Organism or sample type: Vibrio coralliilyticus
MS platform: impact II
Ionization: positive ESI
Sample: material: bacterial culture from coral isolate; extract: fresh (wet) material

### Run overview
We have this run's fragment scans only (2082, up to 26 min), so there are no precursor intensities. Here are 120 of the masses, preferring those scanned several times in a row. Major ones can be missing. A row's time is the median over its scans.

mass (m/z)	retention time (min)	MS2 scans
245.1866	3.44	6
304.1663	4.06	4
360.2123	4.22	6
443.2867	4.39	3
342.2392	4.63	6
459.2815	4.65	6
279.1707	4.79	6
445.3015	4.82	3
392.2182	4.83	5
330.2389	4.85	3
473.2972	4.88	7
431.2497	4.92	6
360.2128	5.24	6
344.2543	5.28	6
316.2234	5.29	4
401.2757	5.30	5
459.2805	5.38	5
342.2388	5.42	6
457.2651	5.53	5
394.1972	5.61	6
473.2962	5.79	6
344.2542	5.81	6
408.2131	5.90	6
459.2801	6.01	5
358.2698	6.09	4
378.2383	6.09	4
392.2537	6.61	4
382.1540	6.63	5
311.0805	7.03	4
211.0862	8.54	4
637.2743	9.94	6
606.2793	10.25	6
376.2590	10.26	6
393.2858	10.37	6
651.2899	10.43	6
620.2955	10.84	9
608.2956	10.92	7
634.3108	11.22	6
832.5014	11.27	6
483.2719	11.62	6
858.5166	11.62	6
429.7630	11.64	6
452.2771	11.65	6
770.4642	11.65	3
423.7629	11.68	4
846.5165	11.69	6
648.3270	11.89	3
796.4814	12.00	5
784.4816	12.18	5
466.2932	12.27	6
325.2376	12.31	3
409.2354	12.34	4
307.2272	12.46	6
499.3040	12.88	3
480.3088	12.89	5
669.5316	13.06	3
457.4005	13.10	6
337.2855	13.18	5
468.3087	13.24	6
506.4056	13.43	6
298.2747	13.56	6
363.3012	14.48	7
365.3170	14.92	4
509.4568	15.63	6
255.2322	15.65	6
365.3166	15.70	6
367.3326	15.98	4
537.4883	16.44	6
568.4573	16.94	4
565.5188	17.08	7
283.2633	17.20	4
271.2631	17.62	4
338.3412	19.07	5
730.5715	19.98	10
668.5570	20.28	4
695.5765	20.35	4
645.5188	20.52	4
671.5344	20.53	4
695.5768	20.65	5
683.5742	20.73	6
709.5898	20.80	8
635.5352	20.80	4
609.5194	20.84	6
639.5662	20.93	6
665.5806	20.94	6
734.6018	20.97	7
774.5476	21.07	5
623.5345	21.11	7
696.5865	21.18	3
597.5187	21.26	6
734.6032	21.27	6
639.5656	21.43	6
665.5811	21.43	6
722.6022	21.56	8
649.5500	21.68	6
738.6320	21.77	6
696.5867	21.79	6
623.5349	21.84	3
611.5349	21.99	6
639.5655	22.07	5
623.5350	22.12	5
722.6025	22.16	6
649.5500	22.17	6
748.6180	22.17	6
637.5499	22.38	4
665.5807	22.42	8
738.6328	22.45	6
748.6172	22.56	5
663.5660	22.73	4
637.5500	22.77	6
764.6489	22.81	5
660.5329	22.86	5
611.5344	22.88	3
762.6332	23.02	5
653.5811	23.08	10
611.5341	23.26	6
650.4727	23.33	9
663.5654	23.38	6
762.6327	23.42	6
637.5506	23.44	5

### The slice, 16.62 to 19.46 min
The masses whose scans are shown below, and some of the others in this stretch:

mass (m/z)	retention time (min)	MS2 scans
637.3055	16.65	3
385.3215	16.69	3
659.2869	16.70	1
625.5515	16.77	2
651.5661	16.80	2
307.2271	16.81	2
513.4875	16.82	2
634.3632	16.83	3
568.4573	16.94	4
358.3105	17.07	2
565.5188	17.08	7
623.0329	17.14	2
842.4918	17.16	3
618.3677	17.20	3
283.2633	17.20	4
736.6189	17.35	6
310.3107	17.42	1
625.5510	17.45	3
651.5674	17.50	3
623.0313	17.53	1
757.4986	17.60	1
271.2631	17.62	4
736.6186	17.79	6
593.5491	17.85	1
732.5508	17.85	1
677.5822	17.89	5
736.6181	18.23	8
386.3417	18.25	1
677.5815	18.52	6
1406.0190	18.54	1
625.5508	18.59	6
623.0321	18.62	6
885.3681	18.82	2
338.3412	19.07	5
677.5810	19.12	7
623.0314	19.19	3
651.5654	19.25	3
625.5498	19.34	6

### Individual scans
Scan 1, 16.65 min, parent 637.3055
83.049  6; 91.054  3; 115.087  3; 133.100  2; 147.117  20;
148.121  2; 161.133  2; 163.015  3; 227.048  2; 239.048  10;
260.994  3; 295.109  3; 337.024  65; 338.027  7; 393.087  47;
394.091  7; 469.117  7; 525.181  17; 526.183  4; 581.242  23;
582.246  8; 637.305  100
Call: Ion C33H51O8P2+, likely [M+H]+ of C33H50O8P2; structure open. Estimated probability 0.80. Likely class: Organic phosphoric acids and derivatives.
Peak assignments:
637.305 C33H51O8P2+ precursor
581.242 C29H43O8P2+ (C4H8 lost)
525.181 C25H35O8P2+
469.117 C21H27O8P2+
393.087 C15H23O8P2+
163.015 C5H8O4P+
147.117 C11H15+
83.049 C5H7O+
Ranked candidates for C33H50O8P2 [M+H]+:
CC(C)(C)c1ccc(OP2(=O)OCC3(CO2)COP(=O)(Oc2ccc(C(C)(C)C)cc2C(C)(C)C)OC3)c(C(C)(C)C)c1, p=0.48
something else, p=0.52

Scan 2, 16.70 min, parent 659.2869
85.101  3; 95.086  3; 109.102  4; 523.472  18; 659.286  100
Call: Appears at about the same time as scan 1, and the two masses fit one molecule, C33H50O8P2, as [M+H]+ there and [M+Na]+ here. That would make the ion C33H50NaO8P2+.

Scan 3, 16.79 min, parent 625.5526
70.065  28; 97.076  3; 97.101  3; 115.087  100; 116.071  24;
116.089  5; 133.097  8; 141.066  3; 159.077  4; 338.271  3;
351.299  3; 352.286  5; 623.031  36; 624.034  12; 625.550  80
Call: Ion C37H73N2O5+, likely [M+H]+ of C37H72N2O5; structure open. Estimated probability 1.00.
Peak assignments:
625.550 C37H73N2O5+ precursor
352.286 C21H38NO3+
159.077 C6H11N2O3+
133.097 C5H13N2O2+
116.071 C5H10NO2+
115.087 C5H11N2O+
70.065 C4H8N+
Ranked candidates for C37H72N2O5 [M+H]+:
CCCCCCCCCCCCCCCC(=O)OC(CCCCCCCCCCCCC)CC(=O)NC(CCCN)C(=O)O, p=0.20
CCCCCCCCCCCCCCCC(=O)OC(CCCCCCCC)CCCCCCC(=O)NC(CCCN)C(=O)O, p=0.05
something else, p=0.75

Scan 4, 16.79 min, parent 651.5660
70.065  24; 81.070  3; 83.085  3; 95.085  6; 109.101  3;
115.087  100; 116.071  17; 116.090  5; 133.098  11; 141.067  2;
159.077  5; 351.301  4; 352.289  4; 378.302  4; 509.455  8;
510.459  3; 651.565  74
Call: [M+H]+ of C39H74N2O5; a weak lead is CCCCCCCCC=CCCCCCCCCCCCC(=O)OC(CCCCC)CCCCCC(=O)NC(CCCN)C(=O)O or something close to it. Estimated probability 0.52. Likely class: Carboxylic acids and derivatives.
Peak assignments:
651.565 C39H75N2O5+ precursor
509.455 C32H61O4+
378.302 C23H40NO3+
351.301 C21H39N2O2+
159.077 C6H11N2O3+
133.098 C5H13N2O2+
116.071 C5H10NO2+
115.087 C5H11N2O+
95.085 C7H11+
70.065 C4H8N+

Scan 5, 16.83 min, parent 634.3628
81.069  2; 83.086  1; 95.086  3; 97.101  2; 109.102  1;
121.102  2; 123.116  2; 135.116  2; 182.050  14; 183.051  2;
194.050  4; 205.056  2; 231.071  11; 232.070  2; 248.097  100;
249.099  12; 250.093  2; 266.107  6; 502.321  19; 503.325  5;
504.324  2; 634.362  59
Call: Ion formula probably C32H52N5O6S+. Estimated probability 0.63.
Peak assignments:
634.362 C32H52N5O6S+ precursor
502.321 C27H44N5O2S+
231.071 C11H11N4S+
194.050 C7H8N5S+
182.050 C6H8N5S+

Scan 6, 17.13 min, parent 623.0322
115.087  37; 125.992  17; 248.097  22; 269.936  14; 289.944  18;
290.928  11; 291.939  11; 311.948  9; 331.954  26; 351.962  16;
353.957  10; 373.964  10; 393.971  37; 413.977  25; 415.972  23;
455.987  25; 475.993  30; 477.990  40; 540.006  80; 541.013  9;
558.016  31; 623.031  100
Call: By mass alone: 115.087 C5H11N2O+.

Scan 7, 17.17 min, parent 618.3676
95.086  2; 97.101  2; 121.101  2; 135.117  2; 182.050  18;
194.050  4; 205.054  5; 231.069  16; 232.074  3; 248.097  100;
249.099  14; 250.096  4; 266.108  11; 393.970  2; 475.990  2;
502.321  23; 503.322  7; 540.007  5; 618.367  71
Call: Ion formula probably C32H52N5O5S+. Estimated probability 0.70. Likely class: Purine nucleosides.
Peak assignments:
618.367 C32H52N5O5S+ precursor
194.050 C7H8N5S+
182.050 C6H8N5S+

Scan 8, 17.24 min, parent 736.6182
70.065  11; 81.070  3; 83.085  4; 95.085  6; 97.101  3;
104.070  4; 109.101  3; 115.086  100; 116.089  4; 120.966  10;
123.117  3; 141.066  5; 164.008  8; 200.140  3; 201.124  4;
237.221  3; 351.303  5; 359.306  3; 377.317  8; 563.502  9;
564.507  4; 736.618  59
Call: Tentative formulas, best first: C43H82N3O6+ 0.34. By mass alone: 115.086 C5H11N2O+, 95.085 C7H11+, 70.065 C4H8N+.

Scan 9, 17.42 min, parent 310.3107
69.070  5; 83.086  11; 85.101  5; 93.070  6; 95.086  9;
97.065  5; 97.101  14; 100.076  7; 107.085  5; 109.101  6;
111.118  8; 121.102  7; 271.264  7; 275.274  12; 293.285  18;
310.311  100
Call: Likely the lipid FA 20:1 amide (C20H39NO, [M+H]+). Estimated probability 0.87.
Peak assignments:
310.311 C20H40NO+ precursor
293.285 C20H37O+ (NH3 lost)
275.274 C20H35+ (H2O + NH3 lost)
121.102 C9H13+
111.118 C8H15+
109.101 C8H13+
107.085 C8H11+
100.076 C5H10NO+
97.101 C7H13+
97.065 C6H9O+
95.086 C7H11+
93.070 C7H9+
85.101 C6H13+
83.086 C6H11+
69.070 C5H9+

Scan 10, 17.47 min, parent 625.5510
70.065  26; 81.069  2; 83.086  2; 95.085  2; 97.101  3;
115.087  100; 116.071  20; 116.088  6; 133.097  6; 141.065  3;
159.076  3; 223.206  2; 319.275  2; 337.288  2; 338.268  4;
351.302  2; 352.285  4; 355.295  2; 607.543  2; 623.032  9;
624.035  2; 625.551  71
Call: Ion C37H73N2O5+, likely [M+H]+ of C37H72N2O5; structure open. Estimated probability 0.98. Likely class: Carboxylic acids and derivatives.
Peak assignments:
625.551 C37H73N2O5+ precursor
352.285 C21H38NO3+
133.097 C5H13N2O2+
116.071 C5H10NO2+
115.087 C5H11N2O+
70.065 C4H8N+
Ranked candidates for C37H72N2O5 [M+H]+:
CCCCCCCCCCCCCCCC(=O)OC(CCCCCCCCCCCCC)CC(=O)NC(CCCN)C(=O)O, p=0.20
CCCCCCCCCCCCCCCC(=O)OC(CCCCCCCC)CCCCCCC(=O)NC(CCCN)C(=O)O, p=0.05
something else, p=0.75

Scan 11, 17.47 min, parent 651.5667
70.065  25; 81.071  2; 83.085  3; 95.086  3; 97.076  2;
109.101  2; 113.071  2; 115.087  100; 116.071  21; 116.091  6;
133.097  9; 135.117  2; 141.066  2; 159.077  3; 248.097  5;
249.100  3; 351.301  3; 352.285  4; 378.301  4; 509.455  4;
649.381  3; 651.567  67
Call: [M+H]+ of C39H74N2O5; a weak lead is CCCCCCCCC=CCCCCCCCCCCCC(=O)OC(CCCCC)CCCCCC(=O)NC(CCCN)C(=O)O or something close to it. Estimated probability 0.52. Likely class: Carboxylic acids and derivatives.
Peak assignments:
651.567 C39H75N2O5+ precursor
133.097 C5H13N2O2+
116.071 C5H10NO2+
115.087 C5H11N2O+
70.065 C4H8N+

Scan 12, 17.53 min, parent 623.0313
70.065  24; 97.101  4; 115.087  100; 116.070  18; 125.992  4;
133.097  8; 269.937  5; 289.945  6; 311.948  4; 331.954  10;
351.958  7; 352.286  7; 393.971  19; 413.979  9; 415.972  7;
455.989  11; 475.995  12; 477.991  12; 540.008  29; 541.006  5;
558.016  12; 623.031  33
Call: By mass alone: 116.070 C5H10NO2+, 115.087 C5H11N2O+, 70.065 C4H8N+.

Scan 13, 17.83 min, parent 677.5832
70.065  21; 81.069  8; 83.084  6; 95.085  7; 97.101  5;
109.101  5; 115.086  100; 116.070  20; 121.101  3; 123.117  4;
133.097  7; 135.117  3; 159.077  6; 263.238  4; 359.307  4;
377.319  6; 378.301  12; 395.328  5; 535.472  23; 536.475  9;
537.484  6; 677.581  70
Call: Ion C41H77N2O5+, likely [M+H]+ of C41H76N2O5; structure open. Estimated probability 0.85.
Peak assignments:
677.581 C41H77N2O5+ precursor
535.472 C34H63O4+
395.328 C23H43N2O3+
378.301 C23H40NO3+
377.319 C23H41N2O2+
263.238 C18H31O+
159.077 C6H11N2O3+
133.097 C5H13N2O2+
116.070 C5H10NO2+
115.086 C5H11N2O+
109.101 C8H13+
97.101 C7H13+
95.085 C7H11+
83.084 C6H11+
81.069 C6H9+
70.065 C4H8N+
Ranked candidates for C41H76N2O5 [M+H]+:
CCCCCCCCC=CCCCCCCCC(=O)OC(C=CCCCCCCCC)CCCCCCC(=O)NC(CCCN)C(=O)O, p=0.18
CCCCCC=CCC=CCCCCCCCC(=O)OC(CCCCCCCCC)CCCCCCCC(=O)NC(CCCN)C(=O)O, p=0.06
CCCCCC=CCC=CCCCCCCCCCC(=O)OC(CCCCCCCC)CCCCCCC(=O)NC(CCCN)C(=O)O, p=0.04
CCCCCCC=CCC=CCCCCCCCC(=O)OC(CCCCCCCC)CCCCCCCC(=O)NC(CCCN)C(=O)O, p=0.04
CCCCCCC=CCC=CCCCCCCCCCC(=O)OC(CCCCCCC)CCCCCCC(=O)NC(CCCN)C(=O)O, p=0.04
something else, p=0.64

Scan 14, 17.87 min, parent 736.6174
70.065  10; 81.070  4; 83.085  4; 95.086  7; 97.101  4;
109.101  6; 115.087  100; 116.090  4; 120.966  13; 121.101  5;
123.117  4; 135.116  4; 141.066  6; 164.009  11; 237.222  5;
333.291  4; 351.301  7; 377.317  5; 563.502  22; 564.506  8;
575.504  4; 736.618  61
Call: By mass alone: 115.087 C5H11N2O+, 109.101 C8H13+, 95.086 C7H11+, 70.065 C4H8N+.

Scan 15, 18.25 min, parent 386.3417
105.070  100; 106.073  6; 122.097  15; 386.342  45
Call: A weak lead: FA 18:1 amide of phenethylamine, C26H43NO, [M+H]+. Estimated probability 0.66.
Peak assignments:
386.342 C26H44NO+ precursor
122.097 C8H12N+
105.070 C8H9+

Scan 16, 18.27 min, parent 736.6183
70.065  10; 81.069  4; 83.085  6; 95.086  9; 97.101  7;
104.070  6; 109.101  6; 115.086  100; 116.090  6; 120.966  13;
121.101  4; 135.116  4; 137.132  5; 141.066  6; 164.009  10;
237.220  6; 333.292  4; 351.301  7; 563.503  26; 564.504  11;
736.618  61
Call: By mass alone: 115.086 C5H11N2O+, 109.101 C8H13+, 104.070 C4H10NO2+, 97.101 C7H13+, 95.086 C7H11+, 83.085 C6H11+, 70.065 C4H8N+.

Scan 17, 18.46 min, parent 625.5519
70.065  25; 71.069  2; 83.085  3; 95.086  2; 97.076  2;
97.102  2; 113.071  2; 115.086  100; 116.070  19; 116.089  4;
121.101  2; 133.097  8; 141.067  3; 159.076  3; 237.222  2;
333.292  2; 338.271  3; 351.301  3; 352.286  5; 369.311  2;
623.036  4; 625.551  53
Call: Ion C37H73N2O5+, likely [M+H]+ of C37H72N2O5; structure open. Estimated probability 0.98. Likely class: Carboxylic acids and derivatives.
Peak assignments:
625.551 C37H73N2O5+ precursor
352.286 C21H38NO3+
133.097 C5H13N2O2+
116.070 C5H10NO2+
115.086 C5H11N2O+
70.065 C4H8N+
Ranked candidates for C37H72N2O5 [M+H]+:
CCCCCCCCCCCCCCCC(=O)OC(CCCCCCCCCCCCC)CC(=O)NC(CCCN)C(=O)O, p=0.20
CCCCCCCCCCCCCCCC(=O)OC(CCCCCCCC)CCCCCCC(=O)NC(CCCN)C(=O)O, p=0.05
something else, p=0.75

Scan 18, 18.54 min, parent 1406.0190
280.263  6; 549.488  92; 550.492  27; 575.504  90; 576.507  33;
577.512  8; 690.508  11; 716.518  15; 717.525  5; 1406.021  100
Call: Ion formula C74H148N2NaO16P2+; adduct and structure open. This ion alone may not settle the call. Much of the strong signal is not assigned to this ion.

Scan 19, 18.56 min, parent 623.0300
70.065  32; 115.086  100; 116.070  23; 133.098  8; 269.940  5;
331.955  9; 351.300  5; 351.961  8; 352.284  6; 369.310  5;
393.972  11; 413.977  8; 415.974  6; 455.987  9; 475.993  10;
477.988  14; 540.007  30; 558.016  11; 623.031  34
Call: By mass alone: 116.070 C5H10NO2+, 115.086 C5H11N2O+, 70.065 C4H8N+.

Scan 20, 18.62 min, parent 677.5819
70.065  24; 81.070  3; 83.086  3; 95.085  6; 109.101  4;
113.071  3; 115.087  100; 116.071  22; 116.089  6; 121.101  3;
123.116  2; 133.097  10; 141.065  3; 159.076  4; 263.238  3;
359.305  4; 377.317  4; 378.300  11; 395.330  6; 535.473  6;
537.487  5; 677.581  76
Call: Ion C41H77N2O5+, likely [M+H]+ of C41H76N2O5; structure open. Estimated probability 0.86.
Peak assignments:
677.581 C41H77N2O5+ precursor
537.487 C34H65O4+
535.473 C34H63O4+
395.330 C23H43N2O3+
378.300 C23H40NO3+
377.317 C23H41N2O2+
133.097 C5H13N2O2+
116.071 C5H10NO2+
115.087 C5H11N2O+
109.101 C8H13+
95.085 C7H11+
70.065 C4H8N+
Ranked candidates for C41H76N2O5 [M+H]+:
CCCCCCCCC=CCCCCCCCC(=O)OC(C=CCCCCCCCC)CCCCCCC(=O)NC(CCCN)C(=O)O, p=0.18
CCCCCC=CCC=CCCCCCCCC(=O)OC(CCCCCCCCC)CCCCCCCC(=O)NC(CCCN)C(=O)O, p=0.06
CCCCCC=CCC=CCCCCCCCCCC(=O)OC(CCCCCCCC)CCCCCCC(=O)NC(CCCN)C(=O)O, p=0.04
CCCCCCC=CCC=CCCCCCCCC(=O)OC(CCCCCCCC)CCCCCCCC(=O)NC(CCCN)C(=O)O, p=0.04
CCCCCCC=CCC=CCCCCCCCCCC(=O)OC(CCCCCCC)CCCCCCC(=O)NC(CCCN)C(=O)O, p=0.04
something else, p=0.64

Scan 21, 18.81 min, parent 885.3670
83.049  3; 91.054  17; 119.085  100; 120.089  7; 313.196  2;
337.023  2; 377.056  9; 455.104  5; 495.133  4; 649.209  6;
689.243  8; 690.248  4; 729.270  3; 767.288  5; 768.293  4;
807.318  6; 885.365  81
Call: By mass alone: 119.085 C9H11+, 91.054 C7H7+.

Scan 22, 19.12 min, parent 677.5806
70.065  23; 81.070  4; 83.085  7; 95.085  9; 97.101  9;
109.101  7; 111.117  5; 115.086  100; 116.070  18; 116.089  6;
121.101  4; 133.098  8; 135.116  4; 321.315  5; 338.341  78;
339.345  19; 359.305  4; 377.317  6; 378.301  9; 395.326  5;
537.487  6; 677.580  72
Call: Ion C41H77N2O5+, likely [M+H]+ of C41H76N2O5; structure open. Estimated probability 0.77.
Peak assignments:
677.580 C41H77N2O5+ precursor
537.487 C34H65O4+
395.326 C23H43N2O3+
378.301 C23H40NO3+
377.317 C23H41N2O2+
359.305 C23H39N2O+
338.341 C22H44NO+
321.315 C22H41O+
135.116 C10H15+
133.098 C5H13N2O2+
116.070 C5H10NO2+
115.086 C5H11N2O+
111.117 C8H15+
109.101 C8H13+
97.101 C7H13+
95.085 C7H11+
83.085 C6H11+
81.070 C6H9+
70.065 C4H8N+
Ranked candidates for C41H76N2O5 [M+H]+:
CCCCCCCCC=CCCCCCCCC(=O)OC(C=CCCCCCCCC)CCCCCCC(=O)NC(CCCN)C(=O)O, p=0.27
CCCCCCC=CCC=CCCCCCCCCCC(=O)OC(CCCCCCC)CCCCCCC(=O)NC(CCCN)C(=O)O, p=0.03
something else, p=0.70

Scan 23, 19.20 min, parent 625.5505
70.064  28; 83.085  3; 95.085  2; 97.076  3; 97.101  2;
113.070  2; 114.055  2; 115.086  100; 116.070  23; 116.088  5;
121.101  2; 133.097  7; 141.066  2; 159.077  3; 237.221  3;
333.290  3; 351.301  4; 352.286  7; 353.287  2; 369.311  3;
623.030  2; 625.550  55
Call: Ion C37H73N2O5+, likely [M+H]+ of C37H72N2O5; structure open. Estimated probability 0.97. Likely class: Carboxylic acids and derivatives.
Peak assignments:
625.550 C37H73N2O5+ precursor
352.286 C21H38NO3+
133.097 C5H13N2O2+
116.070 C5H10NO2+
115.086 C5H11N2O+
70.064 C4H8N+
Ranked candidates for C37H72N2O5 [M+H]+:
CCCCCCCCCCCCCCCC(=O)OC(CCCCCCCCCCCCC)CC(=O)NC(CCCN)C(=O)O, p=0.20
CCCCCCCCCCCCCCCC(=O)OC(CCCCCCCC)CCCCCCC(=O)NC(CCCN)C(=O)O, p=0.05
something else, p=0.75

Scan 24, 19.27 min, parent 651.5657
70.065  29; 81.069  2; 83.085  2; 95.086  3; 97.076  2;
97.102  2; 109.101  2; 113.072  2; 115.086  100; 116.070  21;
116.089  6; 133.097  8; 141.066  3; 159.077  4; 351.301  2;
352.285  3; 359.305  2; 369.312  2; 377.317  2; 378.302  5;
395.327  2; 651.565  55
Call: [M+H]+ of C39H74N2O5; a weak lead is CCCCCCCCC=CCCCCCCCCCCCC(=O)OC(CCCCC)CCCCCC(=O)NC(CCCN)C(=O)O or something close to it. Estimated probability 0.52.
Peak assignments:
651.565 C39H75N2O5+ precursor
378.302 C23H40NO3+
133.097 C5H13N2O2+
116.070 C5H10NO2+
115.086 C5H11N2O+
70.065 C4H8N+

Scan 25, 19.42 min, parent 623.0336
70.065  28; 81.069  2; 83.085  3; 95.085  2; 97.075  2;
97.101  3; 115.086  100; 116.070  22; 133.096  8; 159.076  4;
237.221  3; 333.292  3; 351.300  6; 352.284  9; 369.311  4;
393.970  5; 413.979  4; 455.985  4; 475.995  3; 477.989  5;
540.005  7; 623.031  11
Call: By mass alone: 133.096 C5H13N2O2+, 116.070 C5H10NO2+, 115.086 C5H11N2O+, 70.065 C4H8N+.

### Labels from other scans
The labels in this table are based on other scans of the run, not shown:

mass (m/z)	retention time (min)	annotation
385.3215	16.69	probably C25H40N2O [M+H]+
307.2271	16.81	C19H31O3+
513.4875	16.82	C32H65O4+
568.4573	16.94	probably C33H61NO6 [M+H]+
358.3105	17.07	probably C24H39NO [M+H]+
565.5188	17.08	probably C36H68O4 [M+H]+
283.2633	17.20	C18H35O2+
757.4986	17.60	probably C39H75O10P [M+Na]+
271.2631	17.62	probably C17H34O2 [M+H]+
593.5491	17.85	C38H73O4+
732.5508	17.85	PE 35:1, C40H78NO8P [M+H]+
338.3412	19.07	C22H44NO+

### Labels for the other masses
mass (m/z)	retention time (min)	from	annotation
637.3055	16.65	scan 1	probably C33H50O8P2 [M+H]+
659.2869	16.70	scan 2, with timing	probably [M+Na]+ of the molecule that gives 637.3055 (C33H50O8P2)
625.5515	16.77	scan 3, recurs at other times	probably C37H72N2O5 [M+H]+ (perhaps background, or a peak's tail)
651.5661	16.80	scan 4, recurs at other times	tentatively CCCCCCCCC=CCCCCCCCCCCCC(=O)OC(CCCCC)CCCCCC(=O)NC(CCCN)C(=O)O or an isomer, C39H74N2O5 [M+H]+ (perhaps background, or a peak's tail)
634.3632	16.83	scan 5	tentatively C32H52N5O6S+
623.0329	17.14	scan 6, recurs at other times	unknown (perhaps background, or a peak's tail)
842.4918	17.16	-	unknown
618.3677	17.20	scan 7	tentatively C32H52N5O5S+
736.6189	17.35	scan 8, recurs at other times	unknown (perhaps background, or a peak's tail)
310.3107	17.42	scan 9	likely FA 20:1 amide, C20H39NO [M+H]+, usually a lab contaminant
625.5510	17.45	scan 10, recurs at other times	probably C37H72N2O5 [M+H]+ (perhaps background, or a peak's tail)
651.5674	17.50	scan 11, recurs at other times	tentatively CCCCCCCCC=CCCCCCCCCCCCC(=O)OC(CCCCC)CCCCCC(=O)NC(CCCN)C(=O)O or an isomer, C39H74N2O5 [M+H]+ (perhaps background, or a peak's tail)
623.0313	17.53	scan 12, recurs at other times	unknown (perhaps background, or a peak's tail)
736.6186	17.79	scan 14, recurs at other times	unknown (perhaps background, or a peak's tail)
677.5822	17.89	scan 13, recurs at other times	probably C41H76N2O5 [M+H]+ (perhaps background, or a peak's tail)
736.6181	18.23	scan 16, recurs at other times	unknown (perhaps background, or a peak's tail)
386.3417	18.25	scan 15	tentatively FA 18:1 amide of phenethylamine, C26H43NO [M+H]+
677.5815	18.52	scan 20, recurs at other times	probably C41H76N2O5 [M+H]+ (perhaps background, or a peak's tail)
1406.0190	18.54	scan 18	probably C74H148N2NaO16P2+ (the spectrum may be mixed)
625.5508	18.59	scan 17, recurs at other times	probably C37H72N2O5 [M+H]+ (perhaps background, or a peak's tail)
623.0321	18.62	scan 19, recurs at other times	unknown (perhaps background, or a peak's tail)
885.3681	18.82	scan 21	unknown
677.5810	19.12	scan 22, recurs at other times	probably C41H76N2O5 [M+H]+ (perhaps background, or a peak's tail)
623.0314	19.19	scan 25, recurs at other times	unknown (perhaps background, or a peak's tail)
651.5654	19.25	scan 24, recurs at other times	tentatively CCCCCCCCC=CCCCCCCCCCCCC(=O)OC(CCCCC)CCCCCC(=O)NC(CCCN)C(=O)O or an isomer, C39H74N2O5 [M+H]+ (perhaps background, or a peak's tail)
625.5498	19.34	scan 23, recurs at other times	probably C37H72N2O5 [M+H]+ (perhaps background, or a peak's tail)

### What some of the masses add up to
- At 16.65 min, 2 masses probably come from one molecule, C33H50O8P2: 637.3055 [M+H]+ and 659.2869 [M+Na]+.